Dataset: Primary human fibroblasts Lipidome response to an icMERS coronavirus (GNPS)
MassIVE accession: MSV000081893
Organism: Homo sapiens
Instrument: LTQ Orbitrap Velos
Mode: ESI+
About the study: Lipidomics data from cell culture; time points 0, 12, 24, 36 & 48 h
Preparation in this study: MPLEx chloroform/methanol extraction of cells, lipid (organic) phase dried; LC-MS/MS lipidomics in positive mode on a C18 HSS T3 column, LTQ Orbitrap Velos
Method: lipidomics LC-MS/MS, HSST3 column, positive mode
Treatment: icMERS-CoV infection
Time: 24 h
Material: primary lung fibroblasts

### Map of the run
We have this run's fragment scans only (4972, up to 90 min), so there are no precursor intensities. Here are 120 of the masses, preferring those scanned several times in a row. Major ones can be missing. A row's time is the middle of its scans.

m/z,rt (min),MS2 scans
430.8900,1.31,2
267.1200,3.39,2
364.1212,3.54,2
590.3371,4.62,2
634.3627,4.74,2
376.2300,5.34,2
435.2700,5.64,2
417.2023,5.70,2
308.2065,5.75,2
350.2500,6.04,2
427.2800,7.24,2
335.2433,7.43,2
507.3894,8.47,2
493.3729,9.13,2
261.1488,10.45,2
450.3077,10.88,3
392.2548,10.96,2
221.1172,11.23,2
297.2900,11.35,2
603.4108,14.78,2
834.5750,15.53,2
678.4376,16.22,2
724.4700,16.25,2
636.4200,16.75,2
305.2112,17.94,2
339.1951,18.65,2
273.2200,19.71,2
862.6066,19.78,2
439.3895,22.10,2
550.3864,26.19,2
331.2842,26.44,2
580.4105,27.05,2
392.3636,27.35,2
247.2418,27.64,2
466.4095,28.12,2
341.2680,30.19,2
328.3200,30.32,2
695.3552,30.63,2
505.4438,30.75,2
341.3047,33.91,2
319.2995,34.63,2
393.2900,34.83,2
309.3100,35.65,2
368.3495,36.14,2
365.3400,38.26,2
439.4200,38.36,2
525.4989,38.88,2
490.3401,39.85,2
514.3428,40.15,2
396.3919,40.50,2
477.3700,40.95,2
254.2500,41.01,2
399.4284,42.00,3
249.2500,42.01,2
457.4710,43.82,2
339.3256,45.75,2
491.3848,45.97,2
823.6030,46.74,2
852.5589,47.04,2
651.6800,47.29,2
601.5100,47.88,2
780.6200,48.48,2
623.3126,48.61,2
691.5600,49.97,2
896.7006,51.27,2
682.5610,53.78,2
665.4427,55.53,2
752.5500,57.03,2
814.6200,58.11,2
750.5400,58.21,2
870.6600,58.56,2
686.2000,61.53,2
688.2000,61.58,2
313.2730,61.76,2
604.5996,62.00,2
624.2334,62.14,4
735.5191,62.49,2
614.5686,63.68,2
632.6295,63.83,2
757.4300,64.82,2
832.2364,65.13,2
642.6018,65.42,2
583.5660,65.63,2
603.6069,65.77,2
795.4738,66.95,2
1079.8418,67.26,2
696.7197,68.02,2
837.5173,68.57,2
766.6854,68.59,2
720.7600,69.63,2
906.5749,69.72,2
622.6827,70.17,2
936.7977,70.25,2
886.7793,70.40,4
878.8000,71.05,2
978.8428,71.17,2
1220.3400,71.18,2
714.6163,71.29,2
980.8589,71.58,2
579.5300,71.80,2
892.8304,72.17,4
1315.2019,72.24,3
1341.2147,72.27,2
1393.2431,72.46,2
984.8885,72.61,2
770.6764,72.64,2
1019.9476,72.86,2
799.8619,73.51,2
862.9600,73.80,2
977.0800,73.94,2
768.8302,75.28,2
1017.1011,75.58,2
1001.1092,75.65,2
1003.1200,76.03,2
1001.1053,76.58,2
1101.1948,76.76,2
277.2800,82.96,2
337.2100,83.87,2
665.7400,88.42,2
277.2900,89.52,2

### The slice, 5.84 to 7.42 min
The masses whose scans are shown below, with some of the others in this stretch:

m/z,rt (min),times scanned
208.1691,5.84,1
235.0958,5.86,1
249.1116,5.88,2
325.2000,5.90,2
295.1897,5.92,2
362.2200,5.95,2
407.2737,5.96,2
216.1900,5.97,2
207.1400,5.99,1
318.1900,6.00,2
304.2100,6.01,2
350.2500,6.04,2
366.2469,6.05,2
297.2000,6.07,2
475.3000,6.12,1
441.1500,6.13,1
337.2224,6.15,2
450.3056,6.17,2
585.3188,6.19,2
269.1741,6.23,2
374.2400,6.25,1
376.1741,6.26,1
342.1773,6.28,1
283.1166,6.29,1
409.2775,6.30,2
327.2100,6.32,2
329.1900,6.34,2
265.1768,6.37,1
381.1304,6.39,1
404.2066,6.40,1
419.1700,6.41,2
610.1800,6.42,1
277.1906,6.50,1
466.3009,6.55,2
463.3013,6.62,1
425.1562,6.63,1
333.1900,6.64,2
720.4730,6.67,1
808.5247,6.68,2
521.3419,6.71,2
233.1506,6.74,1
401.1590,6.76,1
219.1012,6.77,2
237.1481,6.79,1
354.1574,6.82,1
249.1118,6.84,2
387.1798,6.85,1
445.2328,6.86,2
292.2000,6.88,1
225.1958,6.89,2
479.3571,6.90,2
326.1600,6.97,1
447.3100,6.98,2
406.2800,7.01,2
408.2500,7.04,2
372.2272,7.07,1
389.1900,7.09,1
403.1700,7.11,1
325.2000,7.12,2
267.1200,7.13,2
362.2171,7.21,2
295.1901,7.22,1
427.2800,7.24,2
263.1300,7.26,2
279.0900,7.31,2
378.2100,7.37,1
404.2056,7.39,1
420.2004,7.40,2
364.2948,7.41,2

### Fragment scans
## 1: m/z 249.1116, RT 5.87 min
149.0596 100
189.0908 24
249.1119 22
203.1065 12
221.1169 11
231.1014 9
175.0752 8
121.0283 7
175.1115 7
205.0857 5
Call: The ion is C14H17O4+. (p = 1.00).
Peaks:
  121.0283: C7H5O2+ (loss of C7H12O2)
  149.0596: C9H9O2+ (loss of C5H8O2)
  175.0752: C11H11O2+ (loss of C3H6O2)
  175.1115: C12H15O+ (loss of C2H2O3)
  189.0908: C12H13O2+ (loss of C2H4O2)
  203.1065: C13H15O2+ (loss of CH2O2)
  205.0857: C12H13O3+ (loss of C2H4O)
  221.1169: C13H17O3+ (loss of CO)
  231.1014: C14H15O3+ (loss of H2O)
  249.1119: precursor

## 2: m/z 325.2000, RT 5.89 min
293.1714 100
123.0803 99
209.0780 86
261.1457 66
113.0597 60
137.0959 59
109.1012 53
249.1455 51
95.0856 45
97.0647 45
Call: Unknown.

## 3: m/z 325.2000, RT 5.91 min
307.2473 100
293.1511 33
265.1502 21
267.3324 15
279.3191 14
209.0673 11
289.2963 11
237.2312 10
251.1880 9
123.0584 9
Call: The ion is C18H29O5+. This scan alone may not settle the call. Much of the strong signal is not assigned to this ion.

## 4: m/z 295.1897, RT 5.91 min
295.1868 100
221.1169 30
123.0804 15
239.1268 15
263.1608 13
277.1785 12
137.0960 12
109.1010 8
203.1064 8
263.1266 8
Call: Likely formula C17H26O4 ([M+H]+, ion C17H27O4+). (p = 0.73).
Peaks:
  109.1010: C8H13+ (loss of C9H14O4)
  123.0804: C8H11O+ (loss of C9H16O3)
  137.0960: C9H13O+ (loss of C8H14O3)
  221.1169: C13H17O3+ (loss of C4H10O)
  239.1268: C13H19O4+ (loss of C4H8)
  277.1785: C17H25O3+ (loss of H2O)
  295.1868: precursor

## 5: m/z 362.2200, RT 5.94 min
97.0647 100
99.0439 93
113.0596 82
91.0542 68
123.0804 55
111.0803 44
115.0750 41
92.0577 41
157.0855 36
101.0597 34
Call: Likely formula C17H28O7 ([M+NH4]+, ion C17H32NO7+). (p = 0.71).
Chance of each structure for C17H28O7 [M+NH4]+:
  C=C(C)C(O)(C1COC(C)(C)O1)C(OC(C)=O)C1COC(C)(C)O1 0.06
  Monic acid A, CC(=CC(=O)O)CC1OCC(CC2OC2C(C)C(C)O)C(O)C1O 0.05
  none of these 0.89
Peaks:
  91.0542: C7H7+
  97.0647: C6H9O+
  99.0439: C5H7O2+
  101.0597: C5H9O2+
  111.0803: C7H11O+
  113.0596: C6H9O2+
  115.0750: C6H11O2+
  123.0804: C8H11O+
  157.0855: C8H13O3+

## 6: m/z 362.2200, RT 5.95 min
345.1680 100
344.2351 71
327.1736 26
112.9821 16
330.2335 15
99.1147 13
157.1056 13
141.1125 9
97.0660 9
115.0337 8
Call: Ion formula probably C17H32NO7+. This scan alone may not settle the call. Much of the strong signal is not assigned to this ion.

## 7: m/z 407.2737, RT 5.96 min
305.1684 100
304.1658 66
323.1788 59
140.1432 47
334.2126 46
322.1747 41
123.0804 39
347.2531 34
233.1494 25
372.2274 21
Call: Precursor loses C2H4O2 to 347.2531. Small ions: 140.1432 C9H18N+. Candidate ion formulas, none certain: C19H39N2O7+ 0.09.

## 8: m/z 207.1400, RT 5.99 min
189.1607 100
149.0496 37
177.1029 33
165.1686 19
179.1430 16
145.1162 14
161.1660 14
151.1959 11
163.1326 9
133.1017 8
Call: Small ions: 161.1660 C8H21N2O+, 133.1017 C10H13+.

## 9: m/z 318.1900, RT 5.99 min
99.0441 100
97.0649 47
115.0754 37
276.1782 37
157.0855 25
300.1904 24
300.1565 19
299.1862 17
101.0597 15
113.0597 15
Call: Precursor loses C2H2O to 276.1782. Candidate ion formulas, none certain: C15H28NO6+ 0.37.

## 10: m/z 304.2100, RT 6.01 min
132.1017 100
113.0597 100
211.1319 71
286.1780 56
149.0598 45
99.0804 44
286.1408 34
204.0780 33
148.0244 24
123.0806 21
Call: Candidate ion formulas, none certain: C15H30NO5+ 0.31.

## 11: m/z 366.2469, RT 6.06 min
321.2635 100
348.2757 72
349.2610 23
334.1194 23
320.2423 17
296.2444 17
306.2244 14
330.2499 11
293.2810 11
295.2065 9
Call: Precursor loses CH2O2 to 320.2423, C2H4O2 to 306.2244.

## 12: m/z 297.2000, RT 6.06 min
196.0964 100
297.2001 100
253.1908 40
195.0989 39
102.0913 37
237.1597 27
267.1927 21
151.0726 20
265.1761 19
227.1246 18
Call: Precursor loses CH4O to 265.1761.

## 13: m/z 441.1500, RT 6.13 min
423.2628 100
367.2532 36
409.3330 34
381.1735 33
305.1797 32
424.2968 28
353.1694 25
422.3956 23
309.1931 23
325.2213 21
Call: Ion formula probably C22H26NaO8+. This scan alone may not settle the call.

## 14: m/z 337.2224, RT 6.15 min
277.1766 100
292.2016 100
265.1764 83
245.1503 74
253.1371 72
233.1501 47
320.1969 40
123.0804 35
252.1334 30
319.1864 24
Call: Precursor loses NH3 to 320.1969, CH3NO to 292.2016. Candidate ion formulas, none certain: C17H29N4O3+ 0.78. Top candidate: [M+H]+ of C17H28N4O3. If C17H29N4O3+: fragment formulas: 320.1969 C17H26N3O3+, 292.2016 C16H26N3O2+, 252.1334 C12H18N3O3+, 123.0804 C8H11O+.

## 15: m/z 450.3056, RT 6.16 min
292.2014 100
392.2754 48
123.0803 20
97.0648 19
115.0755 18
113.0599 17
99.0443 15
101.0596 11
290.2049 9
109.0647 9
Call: Unassigned.

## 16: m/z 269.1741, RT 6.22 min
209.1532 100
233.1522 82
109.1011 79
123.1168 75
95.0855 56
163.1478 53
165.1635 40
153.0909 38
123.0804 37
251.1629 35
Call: The ion is C15H25O4+. (p = 0.99).
Peaks:
  95.0855: C7H11+ (loss of C8H14O4)
  109.1011: C8H13+ (loss of C7H12O4)
  123.0804: C8H11O+ (loss of C7H14O3)
  123.1168: C9H15+ (loss of C6H10O4)
  153.0909: C9H13O2+ (loss of C6H12O2)
  163.1478: C12H19+ (loss of C3H6O4)
  165.1635: C12H21+ (loss of C3H4O4)
  209.1532: C13H21O2+ (loss of C2H4O2)
  233.1522: C15H21O2+ (loss of 2 H2O)
  251.1629: C15H23O3+ (loss of H2O)

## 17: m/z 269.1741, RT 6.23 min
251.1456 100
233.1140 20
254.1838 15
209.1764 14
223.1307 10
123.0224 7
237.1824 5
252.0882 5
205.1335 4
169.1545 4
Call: The ion is C15H25O4+. This scan alone may not settle the call. Much of the strong signal is not assigned to this ion.

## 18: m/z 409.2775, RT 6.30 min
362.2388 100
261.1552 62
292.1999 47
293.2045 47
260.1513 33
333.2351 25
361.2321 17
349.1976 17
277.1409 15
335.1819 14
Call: Unassigned.

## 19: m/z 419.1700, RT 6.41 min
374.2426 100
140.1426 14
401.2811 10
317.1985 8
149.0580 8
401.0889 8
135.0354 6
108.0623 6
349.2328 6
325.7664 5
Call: Ion formula probably C22H27O8+. Another ion of the same compound would help confirm this. Much of the strong signal is not assigned to this ion.

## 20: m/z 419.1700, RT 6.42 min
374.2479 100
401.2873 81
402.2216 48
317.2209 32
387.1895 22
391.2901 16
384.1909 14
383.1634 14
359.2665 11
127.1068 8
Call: Ion formula probably C22H27O8+. Another ion of the same compound would help confirm this. Much of the strong signal is not assigned to this ion.

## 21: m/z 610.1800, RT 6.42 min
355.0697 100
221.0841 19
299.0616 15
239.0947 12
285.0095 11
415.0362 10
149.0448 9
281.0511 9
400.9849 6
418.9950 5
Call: Likely siloxane background ion. (p = 0.95)

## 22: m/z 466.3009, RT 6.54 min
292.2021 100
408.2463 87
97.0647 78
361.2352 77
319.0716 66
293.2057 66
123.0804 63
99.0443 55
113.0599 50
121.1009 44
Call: Unknown.

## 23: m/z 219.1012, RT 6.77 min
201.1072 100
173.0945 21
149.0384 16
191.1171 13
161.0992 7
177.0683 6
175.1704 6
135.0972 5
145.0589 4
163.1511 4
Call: The ion is C13H15O3+. This scan alone may not settle the call. Much of the strong signal is not assigned to this ion.

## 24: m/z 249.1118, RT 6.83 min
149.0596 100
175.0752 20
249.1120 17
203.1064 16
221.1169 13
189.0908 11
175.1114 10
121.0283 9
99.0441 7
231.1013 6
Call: The ion is C14H17O4+. (p = 1.00).
Peaks:
  99.0441: C5H7O2+ (loss of C9H10O2)
  121.0283: C7H5O2+ (loss of C7H12O2)
  149.0596: C9H9O2+ (loss of C5H8O2)
  175.0752: C11H11O2+ (loss of C3H6O2)
  175.1114: C12H15O+ (loss of C2H2O3)
  189.0908: C12H13O2+ (loss of C2H4O2)
  203.1064: C13H15O2+ (loss of CH2O2)
  221.1169: C13H17O3+ (loss of CO)
  231.1013: C14H15O3+ (loss of H2O)
  249.1120: precursor

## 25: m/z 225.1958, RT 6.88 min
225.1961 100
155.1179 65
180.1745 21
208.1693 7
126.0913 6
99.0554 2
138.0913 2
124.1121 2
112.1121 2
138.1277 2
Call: Likely formula C13H24N2O ([M+H]+, ion C13H25N2O+). (p = 0.81).
Peaks:
  126.0913: C7H12NO+ (loss of C6H13N)
  155.1179: C8H15N2O+ (loss of C5H10)
  180.1745: C12H22N+ (loss of CH3NO)
  208.1693: C13H22NO+ (loss of NH3)
  225.1961: precursor

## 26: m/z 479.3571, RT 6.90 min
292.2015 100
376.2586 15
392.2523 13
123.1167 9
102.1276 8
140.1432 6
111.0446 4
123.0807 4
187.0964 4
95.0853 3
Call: Small ions: 140.1432 C9H18N+, 102.1276 C6H16N+. Candidate ion formulas, none certain: C26H47N4O4+ 0.27.

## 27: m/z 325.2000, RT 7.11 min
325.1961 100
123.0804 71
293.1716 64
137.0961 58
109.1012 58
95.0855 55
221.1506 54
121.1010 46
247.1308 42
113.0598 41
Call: The ion is C18H29O5+. (p = 0.96).
Chance of each structure for C18H28O5 [M+H]+:
  Hymeglusin, CC(=CC(=O)O)C=C(C)CC(C)CCCCC1OC(=O)C1CO 0.15
  none of these 0.85
Peaks:
  95.0855: C7H11+
  109.1012: C8H13+
  113.0598: C6H9O2+
  121.1010: C9H13+
  123.0804: C8H11O+
  137.0961: C9H13O+ (loss of C9H16O4)
  247.1308: C15H19O3+
  293.1716: C17H25O4+ (loss of CH4O)

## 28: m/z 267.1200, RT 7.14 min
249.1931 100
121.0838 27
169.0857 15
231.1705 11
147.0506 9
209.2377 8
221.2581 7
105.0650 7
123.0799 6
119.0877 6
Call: Ion formula probably C14H19O5+. This scan alone may not settle the call. Much of the strong signal is not assigned to this ion.

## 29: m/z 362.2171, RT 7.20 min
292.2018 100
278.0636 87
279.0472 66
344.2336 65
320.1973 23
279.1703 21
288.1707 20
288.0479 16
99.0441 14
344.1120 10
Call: Ion formula probably C17H32NO7+. This spectrum alone may not be enough to confirm it.

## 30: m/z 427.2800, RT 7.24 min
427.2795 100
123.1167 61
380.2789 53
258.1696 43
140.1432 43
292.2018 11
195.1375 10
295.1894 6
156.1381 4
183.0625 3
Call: Small ions: 140.1432 C9H18N+. Candidate ion formulas, none certain: C22H39N2O6+ 0.21.

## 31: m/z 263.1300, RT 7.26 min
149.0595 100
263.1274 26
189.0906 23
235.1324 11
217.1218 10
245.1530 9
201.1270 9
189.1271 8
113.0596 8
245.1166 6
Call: Likely formula C15H18O4 ([M+H]+, ion C15H19O4+). (p = 0.70).
Peaks:
  113.0596: C6H9O2+ (loss of C9H10O2)
  149.0595: C9H9O2+ (loss of C6H10O2)
  189.0906: C12H13O2+ (loss of C3H6O2)
  189.1271: C13H17O+ (loss of C2H2O3)
  201.1270: C14H17O+ (loss of CH2O3)
  217.1218: C14H17O2+ (loss of CH2O2)
  235.1324: C14H19O3+ (loss of CO)
  245.1166: C15H17O3+ (loss of H2O)
  263.1274: precursor

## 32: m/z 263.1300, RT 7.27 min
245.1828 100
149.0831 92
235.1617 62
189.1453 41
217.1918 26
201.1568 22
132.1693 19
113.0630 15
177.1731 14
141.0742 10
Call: Ion formula probably C15H19O4+. This scan alone may not settle the call. Much of the strong signal is not assigned to this ion.

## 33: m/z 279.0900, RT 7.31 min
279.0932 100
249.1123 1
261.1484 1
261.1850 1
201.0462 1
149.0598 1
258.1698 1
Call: Ion formula probably C18H16OP+. This scan alone may not settle the call.

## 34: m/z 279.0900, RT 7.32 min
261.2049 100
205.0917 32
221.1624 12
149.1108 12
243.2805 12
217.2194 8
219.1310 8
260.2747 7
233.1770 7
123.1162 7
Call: Ion formula probably C18H16OP+. This scan alone may not settle the call.

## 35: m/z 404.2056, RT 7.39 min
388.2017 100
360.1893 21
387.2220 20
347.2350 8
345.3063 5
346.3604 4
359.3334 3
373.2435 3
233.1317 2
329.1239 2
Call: The ion is C22H30NO6+. This scan alone may not settle the call. Much of the strong signal is not assigned to this ion.

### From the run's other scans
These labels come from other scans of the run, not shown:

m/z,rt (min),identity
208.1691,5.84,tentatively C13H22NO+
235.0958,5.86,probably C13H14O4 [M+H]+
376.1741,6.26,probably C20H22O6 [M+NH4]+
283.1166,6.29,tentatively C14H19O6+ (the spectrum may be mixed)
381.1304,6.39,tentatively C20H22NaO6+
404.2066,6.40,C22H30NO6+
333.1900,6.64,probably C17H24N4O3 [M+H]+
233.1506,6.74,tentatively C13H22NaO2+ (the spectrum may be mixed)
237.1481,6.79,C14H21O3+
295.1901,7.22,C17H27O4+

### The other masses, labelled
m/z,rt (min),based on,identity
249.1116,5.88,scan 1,C14H17O4+
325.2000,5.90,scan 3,probably C18H29O5+ (the spectrum may be mixed)
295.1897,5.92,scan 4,probably C17H26O4 [M+H]+
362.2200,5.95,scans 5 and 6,probably C17H28O7 [M+NH4]+
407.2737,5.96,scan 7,unknown
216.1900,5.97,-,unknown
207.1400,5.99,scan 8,unknown
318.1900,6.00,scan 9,unknown
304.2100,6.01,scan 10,unknown
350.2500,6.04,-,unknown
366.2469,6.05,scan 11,unknown
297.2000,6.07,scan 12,unknown
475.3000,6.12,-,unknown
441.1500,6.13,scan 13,tentatively C22H26NaO8+
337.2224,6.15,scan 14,unknown
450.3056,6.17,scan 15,unknown
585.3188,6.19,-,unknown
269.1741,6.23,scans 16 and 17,C15H25O4+
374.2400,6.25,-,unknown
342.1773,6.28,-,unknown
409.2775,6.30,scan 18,unknown
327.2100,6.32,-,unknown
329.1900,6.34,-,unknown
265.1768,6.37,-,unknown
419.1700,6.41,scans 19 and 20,tentatively C22H27O8+ (the spectrum may be mixed)
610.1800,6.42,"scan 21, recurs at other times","probably a siloxane background ion (perhaps background, or a peak's tail)"
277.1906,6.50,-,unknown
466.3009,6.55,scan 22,unknown
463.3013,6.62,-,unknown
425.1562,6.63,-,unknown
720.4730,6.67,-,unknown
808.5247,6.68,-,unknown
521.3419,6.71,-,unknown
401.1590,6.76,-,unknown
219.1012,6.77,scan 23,probably C13H15O3+ (the spectrum may be mixed)
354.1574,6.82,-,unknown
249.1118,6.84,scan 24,C14H17O4+
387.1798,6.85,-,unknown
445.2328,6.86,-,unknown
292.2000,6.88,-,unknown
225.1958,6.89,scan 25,probably C13H24N2O [M+H]+
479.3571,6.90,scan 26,unknown
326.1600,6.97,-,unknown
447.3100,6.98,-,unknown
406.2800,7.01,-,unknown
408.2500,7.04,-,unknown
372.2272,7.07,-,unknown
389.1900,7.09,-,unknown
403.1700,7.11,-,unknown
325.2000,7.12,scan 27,C18H29O5+
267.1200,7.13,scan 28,tentatively C14H19O5+ (the spectrum may be mixed)
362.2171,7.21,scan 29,tentatively C17H32NO7+
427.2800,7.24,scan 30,unknown
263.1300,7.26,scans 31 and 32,probably C15H18O4 [M+H]+
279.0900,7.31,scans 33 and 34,tentatively C18H16OP+
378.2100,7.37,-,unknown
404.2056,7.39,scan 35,probably C22H30NO6+ (the spectrum may be mixed)
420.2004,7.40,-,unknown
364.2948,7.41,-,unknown